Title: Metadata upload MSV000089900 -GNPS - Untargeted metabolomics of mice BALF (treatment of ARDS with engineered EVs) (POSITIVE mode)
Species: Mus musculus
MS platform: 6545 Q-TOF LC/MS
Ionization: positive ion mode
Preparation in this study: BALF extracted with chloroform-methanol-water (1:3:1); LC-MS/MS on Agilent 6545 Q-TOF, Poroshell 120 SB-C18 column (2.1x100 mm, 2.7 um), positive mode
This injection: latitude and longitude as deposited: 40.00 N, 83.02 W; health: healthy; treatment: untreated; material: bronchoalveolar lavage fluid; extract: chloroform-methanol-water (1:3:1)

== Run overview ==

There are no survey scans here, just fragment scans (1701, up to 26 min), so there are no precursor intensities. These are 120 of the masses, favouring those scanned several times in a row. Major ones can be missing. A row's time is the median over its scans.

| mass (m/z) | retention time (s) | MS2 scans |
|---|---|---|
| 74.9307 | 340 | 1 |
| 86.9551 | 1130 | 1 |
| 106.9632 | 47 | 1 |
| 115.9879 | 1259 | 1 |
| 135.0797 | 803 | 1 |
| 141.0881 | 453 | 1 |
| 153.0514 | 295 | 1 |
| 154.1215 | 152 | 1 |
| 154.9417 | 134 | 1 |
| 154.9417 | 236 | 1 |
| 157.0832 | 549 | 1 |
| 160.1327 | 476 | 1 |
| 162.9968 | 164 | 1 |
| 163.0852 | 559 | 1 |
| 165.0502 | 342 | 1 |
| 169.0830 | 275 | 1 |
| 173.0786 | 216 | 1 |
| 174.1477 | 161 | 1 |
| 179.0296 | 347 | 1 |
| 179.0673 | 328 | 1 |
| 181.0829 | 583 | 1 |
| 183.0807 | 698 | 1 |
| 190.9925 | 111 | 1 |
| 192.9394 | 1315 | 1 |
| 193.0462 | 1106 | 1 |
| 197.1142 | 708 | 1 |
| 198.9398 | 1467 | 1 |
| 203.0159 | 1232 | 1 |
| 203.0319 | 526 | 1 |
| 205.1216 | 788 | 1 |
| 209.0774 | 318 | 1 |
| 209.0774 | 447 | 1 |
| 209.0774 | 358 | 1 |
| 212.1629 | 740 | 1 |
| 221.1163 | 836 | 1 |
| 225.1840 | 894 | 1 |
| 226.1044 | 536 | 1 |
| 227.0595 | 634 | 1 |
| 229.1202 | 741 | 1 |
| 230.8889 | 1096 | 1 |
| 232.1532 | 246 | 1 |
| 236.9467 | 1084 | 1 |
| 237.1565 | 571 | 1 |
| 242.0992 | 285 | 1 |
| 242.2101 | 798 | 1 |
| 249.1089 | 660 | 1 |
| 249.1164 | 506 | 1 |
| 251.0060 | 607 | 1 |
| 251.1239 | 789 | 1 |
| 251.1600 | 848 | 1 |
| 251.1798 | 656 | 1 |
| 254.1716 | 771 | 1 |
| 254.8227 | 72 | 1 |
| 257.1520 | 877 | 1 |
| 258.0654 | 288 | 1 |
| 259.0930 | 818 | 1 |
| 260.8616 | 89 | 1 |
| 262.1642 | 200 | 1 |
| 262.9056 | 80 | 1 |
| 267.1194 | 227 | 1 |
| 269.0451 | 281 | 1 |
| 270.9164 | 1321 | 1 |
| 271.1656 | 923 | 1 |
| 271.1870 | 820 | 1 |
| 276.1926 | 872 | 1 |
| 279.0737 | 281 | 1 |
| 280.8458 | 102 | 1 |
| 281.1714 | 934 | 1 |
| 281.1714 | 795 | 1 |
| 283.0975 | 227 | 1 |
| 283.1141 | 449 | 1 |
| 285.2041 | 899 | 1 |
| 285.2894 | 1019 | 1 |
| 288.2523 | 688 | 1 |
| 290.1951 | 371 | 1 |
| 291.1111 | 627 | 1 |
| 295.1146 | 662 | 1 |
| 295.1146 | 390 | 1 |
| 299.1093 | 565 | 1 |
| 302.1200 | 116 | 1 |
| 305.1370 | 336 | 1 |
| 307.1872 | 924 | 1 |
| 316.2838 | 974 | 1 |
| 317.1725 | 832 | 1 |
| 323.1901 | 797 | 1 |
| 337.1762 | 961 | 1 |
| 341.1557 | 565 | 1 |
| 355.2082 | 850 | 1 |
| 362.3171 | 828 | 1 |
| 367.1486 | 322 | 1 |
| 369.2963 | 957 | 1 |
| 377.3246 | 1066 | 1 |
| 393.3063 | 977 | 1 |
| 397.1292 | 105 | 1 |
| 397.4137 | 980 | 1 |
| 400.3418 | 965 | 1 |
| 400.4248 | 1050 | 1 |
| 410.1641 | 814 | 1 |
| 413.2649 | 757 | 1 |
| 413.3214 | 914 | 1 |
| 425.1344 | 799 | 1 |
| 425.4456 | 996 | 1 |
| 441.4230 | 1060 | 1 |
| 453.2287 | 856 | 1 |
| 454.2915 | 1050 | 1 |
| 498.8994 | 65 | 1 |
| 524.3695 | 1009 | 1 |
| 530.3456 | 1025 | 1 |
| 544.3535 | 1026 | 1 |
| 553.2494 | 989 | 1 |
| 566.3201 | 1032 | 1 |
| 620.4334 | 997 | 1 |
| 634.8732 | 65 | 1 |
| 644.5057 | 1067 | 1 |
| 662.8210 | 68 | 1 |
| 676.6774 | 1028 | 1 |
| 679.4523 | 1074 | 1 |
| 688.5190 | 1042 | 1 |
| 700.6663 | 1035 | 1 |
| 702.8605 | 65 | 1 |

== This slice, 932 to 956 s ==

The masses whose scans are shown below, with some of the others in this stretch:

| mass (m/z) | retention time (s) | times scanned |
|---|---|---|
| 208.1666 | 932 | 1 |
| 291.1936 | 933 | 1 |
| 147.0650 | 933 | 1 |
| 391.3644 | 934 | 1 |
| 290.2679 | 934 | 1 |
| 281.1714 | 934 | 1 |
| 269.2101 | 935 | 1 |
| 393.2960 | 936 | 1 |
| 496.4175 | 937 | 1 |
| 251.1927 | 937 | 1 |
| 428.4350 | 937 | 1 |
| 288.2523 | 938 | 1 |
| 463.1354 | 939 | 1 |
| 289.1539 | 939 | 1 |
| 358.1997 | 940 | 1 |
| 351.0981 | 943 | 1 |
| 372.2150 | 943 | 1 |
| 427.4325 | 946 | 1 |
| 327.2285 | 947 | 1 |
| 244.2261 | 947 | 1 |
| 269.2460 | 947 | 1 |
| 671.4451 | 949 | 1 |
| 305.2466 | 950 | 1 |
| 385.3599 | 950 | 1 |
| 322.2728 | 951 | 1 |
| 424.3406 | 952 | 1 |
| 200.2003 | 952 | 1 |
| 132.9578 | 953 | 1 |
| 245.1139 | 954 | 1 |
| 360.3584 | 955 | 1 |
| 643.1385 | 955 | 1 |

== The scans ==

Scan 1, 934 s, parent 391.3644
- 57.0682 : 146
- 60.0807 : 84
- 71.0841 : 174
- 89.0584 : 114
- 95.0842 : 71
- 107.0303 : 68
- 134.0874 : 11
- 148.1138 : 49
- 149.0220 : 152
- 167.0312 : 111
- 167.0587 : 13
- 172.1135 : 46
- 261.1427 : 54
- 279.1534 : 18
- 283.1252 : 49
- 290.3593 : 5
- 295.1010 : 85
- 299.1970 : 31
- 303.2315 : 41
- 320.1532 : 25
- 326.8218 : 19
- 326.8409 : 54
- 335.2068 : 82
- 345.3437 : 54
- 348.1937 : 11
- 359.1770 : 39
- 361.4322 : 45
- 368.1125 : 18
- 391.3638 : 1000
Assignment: Ion formula C23H48N2NaO+; adduct and structure open. Another ion of the same compound would help confirm this.

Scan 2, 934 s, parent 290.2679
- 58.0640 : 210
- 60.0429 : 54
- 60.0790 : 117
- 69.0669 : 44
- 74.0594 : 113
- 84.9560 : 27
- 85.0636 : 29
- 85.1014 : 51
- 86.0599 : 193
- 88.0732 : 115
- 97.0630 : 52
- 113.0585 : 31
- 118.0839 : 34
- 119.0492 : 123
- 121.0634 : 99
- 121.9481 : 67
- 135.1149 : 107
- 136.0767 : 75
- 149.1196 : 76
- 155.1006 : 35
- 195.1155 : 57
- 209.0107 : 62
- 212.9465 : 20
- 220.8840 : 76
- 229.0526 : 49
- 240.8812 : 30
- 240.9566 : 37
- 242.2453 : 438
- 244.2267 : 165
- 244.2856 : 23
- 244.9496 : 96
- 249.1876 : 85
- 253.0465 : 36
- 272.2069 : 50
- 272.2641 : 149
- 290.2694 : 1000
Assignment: Tentative composition C16H36NO3+. This scan alone may not settle the call.

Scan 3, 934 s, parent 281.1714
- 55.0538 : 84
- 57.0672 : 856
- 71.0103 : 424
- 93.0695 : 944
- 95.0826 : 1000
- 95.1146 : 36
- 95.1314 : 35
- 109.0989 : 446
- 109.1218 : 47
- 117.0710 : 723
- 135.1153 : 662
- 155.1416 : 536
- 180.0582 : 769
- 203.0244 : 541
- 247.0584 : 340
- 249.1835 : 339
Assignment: Ion C14H26NaO4+, likely [M+Na]+ of C14H26O4; structure open.
Peak assignments: m/z 55.0538 C4H7+; m/z 71.0103 CH4NaO2+; m/z 93.0695 C7H9+; m/z 135.1153 C10H15+; m/z 155.1416 C10H19O+
Structure candidates for C14H26O4 [M+Na]+, most likely first: Tetradecanedioic acid, O=C(O)CCCCCCCCCCCCC(=O)O, p=39%; other, p=61%

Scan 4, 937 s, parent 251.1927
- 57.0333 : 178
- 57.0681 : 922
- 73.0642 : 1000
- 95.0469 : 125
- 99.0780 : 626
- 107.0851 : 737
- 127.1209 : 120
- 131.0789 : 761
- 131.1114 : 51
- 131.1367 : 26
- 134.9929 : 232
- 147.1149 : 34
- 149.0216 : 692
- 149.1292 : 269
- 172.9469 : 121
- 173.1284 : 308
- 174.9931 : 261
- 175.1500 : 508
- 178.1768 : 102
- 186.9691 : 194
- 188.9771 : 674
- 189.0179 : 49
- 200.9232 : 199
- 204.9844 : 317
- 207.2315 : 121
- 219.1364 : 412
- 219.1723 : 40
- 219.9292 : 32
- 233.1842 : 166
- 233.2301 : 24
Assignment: No annotation.

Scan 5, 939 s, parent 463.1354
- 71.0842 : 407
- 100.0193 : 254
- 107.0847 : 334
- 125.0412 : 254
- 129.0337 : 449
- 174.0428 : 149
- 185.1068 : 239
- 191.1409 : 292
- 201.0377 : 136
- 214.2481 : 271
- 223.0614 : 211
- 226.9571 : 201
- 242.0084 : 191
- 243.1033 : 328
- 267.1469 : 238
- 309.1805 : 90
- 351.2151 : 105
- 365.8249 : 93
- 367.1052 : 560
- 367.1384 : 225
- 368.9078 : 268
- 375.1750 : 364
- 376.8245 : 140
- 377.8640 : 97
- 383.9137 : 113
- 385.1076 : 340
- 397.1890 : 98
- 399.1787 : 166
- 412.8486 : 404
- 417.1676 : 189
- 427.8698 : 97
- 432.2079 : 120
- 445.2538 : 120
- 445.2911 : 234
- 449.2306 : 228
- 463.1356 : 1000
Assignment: Not annotated.

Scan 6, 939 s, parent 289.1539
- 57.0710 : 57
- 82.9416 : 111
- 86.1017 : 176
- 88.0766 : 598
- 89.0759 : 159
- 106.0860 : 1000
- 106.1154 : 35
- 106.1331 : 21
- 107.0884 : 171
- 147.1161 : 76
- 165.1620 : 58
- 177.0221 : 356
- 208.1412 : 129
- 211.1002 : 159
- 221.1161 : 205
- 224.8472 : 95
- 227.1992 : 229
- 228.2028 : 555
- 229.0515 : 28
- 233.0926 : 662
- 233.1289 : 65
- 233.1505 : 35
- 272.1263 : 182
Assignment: Ion formula C12H27NaO4P+; adduct and structure open. Another ion of the same compound would help confirm this. Much of the strong signal is not assigned to this ion.

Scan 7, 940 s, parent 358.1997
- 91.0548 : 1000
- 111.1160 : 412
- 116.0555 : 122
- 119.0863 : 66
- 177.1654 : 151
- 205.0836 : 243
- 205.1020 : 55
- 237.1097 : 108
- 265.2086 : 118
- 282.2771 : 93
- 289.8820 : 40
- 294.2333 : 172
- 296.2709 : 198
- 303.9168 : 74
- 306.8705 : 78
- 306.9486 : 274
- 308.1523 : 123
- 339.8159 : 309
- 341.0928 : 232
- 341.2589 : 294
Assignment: Tentative composition C21H28NO4+. This scan alone may not settle the call.

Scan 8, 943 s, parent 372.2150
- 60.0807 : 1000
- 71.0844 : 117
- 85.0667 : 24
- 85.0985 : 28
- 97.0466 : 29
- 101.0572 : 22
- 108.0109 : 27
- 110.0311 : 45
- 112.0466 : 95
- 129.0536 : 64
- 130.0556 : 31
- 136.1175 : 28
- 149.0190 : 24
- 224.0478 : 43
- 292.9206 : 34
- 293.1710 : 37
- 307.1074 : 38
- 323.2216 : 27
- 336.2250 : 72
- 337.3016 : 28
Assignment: Tentative composition C22H30NO4+.
Peak assignments: m/z 60.0807 C3H10N+; m/z 71.0844 C5H11+; m/z 129.0536 C6H9O3+

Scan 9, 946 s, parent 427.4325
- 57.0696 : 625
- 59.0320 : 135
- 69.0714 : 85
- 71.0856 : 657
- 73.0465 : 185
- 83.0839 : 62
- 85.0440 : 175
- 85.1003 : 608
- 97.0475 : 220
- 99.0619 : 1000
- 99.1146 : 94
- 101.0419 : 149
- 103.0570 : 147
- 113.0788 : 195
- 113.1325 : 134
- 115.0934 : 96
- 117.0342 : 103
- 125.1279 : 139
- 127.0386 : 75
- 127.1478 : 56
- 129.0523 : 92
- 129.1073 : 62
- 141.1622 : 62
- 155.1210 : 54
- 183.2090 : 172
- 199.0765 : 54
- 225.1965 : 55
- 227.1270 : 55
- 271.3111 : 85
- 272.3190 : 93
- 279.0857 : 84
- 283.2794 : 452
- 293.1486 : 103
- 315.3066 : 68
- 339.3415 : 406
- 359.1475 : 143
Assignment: Unassigned.

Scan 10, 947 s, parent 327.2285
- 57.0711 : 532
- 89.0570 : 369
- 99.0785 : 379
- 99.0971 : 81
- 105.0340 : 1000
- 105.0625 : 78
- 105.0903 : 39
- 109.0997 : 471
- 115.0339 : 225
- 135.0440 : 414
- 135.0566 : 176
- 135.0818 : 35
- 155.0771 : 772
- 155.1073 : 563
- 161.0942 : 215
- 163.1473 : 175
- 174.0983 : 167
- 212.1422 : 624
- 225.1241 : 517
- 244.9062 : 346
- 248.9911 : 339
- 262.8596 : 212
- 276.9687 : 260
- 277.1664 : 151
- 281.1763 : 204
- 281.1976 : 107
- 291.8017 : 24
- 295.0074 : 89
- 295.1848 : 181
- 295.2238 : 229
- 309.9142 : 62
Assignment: Ion formula C20H32NaO2+; adduct and structure open. Another ion of the same compound would help confirm this.

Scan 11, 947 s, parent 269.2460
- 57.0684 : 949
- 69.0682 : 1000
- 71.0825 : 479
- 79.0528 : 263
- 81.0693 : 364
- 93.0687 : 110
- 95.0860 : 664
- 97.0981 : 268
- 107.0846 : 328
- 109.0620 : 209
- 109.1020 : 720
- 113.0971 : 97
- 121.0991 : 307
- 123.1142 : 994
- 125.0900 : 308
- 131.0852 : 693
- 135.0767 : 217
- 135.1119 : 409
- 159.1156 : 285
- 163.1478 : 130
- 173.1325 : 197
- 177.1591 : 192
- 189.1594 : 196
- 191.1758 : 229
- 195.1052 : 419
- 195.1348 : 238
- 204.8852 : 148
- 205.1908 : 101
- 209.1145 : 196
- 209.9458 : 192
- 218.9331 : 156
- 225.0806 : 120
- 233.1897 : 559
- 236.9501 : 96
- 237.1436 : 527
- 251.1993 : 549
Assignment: Tentative composition C17H33O2+. Much of the strong signal is not assigned to this ion.

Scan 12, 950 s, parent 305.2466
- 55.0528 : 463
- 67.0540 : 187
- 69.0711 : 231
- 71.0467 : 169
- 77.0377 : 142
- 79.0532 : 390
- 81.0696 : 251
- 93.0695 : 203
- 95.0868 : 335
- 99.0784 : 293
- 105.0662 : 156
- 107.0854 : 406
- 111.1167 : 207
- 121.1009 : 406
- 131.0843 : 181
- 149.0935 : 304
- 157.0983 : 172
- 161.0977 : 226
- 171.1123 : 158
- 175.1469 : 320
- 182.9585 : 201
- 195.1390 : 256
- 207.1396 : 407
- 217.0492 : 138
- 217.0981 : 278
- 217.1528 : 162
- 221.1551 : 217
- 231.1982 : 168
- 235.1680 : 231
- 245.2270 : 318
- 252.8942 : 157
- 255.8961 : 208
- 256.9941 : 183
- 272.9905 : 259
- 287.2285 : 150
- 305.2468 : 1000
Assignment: Ion formula C20H33O2+; adduct and structure open.

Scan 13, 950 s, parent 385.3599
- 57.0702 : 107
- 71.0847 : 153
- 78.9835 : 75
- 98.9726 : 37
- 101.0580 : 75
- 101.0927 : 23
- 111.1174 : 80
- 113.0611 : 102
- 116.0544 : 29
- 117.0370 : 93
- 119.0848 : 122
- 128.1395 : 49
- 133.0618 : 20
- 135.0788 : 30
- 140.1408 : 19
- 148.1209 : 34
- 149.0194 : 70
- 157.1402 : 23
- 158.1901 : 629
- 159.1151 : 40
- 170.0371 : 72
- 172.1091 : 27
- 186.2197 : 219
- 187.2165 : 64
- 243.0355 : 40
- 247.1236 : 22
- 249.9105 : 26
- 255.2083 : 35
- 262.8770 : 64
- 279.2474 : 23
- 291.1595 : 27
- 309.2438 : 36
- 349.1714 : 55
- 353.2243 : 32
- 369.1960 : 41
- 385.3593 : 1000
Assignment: No confident match or formula.

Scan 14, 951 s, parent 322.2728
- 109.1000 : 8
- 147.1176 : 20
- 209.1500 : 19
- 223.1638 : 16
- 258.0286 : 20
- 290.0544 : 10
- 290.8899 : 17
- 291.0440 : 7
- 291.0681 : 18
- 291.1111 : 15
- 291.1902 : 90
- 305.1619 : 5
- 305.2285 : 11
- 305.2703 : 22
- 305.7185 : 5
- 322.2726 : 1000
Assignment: Ion formula C20H36NO2+; adduct and structure open.

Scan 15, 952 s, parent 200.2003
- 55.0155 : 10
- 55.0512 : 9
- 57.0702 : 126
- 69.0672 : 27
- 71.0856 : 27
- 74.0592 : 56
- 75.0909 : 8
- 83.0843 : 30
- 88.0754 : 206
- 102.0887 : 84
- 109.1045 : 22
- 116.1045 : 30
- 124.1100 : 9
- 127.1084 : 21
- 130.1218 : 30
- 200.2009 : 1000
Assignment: [M+H]+ of C12H25NO; probably Dodecanamide, CCCCCCCCCCCC(N)=O or a near isomer.
Peak assignments: m/z 57.0702 C4H9+; m/z 71.0856 C5H11+; m/z 74.0592 C3H8NO+; m/z 83.0843 C6H11+; m/z 88.0754 C4H10NO+; m/z 130.1218 C7H16NO+; m/z 200.2009 C12H26NO+ (precursor)

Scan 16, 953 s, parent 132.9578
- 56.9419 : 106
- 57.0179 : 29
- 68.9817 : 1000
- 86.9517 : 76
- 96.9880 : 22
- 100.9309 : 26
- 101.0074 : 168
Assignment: Likely inorganic or metal-containing ion.

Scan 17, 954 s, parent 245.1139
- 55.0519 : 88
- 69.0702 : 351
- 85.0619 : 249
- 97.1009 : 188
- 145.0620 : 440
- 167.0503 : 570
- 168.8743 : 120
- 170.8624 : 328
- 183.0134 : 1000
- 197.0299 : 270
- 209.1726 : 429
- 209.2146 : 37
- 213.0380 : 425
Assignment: No annotation.

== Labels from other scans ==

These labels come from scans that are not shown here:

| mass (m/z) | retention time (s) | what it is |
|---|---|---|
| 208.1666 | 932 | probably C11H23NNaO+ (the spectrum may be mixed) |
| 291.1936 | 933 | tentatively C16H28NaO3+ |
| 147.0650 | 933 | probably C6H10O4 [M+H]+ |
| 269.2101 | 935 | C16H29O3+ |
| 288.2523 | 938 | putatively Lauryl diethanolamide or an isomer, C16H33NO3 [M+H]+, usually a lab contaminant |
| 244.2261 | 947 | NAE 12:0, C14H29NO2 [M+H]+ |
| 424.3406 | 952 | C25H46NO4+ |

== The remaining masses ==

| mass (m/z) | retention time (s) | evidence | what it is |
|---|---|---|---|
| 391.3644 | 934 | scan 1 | probably C23H48N2NaO+ |
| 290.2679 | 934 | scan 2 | tentatively C16H36NO3+ |
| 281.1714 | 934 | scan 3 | probably C14H26O4 [M+Na]+ |
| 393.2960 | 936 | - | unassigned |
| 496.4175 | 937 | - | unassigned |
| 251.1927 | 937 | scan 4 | unassigned |
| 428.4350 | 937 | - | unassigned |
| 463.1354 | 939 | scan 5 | unassigned |
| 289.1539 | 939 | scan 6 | probably C12H27NaO4P+ (the spectrum may be mixed) |
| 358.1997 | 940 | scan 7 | tentatively C21H28NO4+ |
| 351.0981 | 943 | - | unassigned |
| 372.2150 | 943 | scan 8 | tentatively C22H30NO4+ |
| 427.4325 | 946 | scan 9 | unassigned |
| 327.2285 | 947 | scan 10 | probably C20H32NaO2+ |
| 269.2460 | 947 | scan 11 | tentatively C17H33O2+ (the spectrum may be mixed) |
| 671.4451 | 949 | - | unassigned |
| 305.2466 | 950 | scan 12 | probably C20H33O2+ |
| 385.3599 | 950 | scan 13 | unassigned |
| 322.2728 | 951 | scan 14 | probably C20H36NO2+ |
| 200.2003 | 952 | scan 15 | likely Dodecanamide or an isomer, C12H25NO [M+H]+, usually a lab contaminant |
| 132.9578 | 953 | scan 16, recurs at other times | probably an inorganic or metal-containing ion (perhaps background, or a peak's tail) |
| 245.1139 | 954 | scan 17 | unassigned |
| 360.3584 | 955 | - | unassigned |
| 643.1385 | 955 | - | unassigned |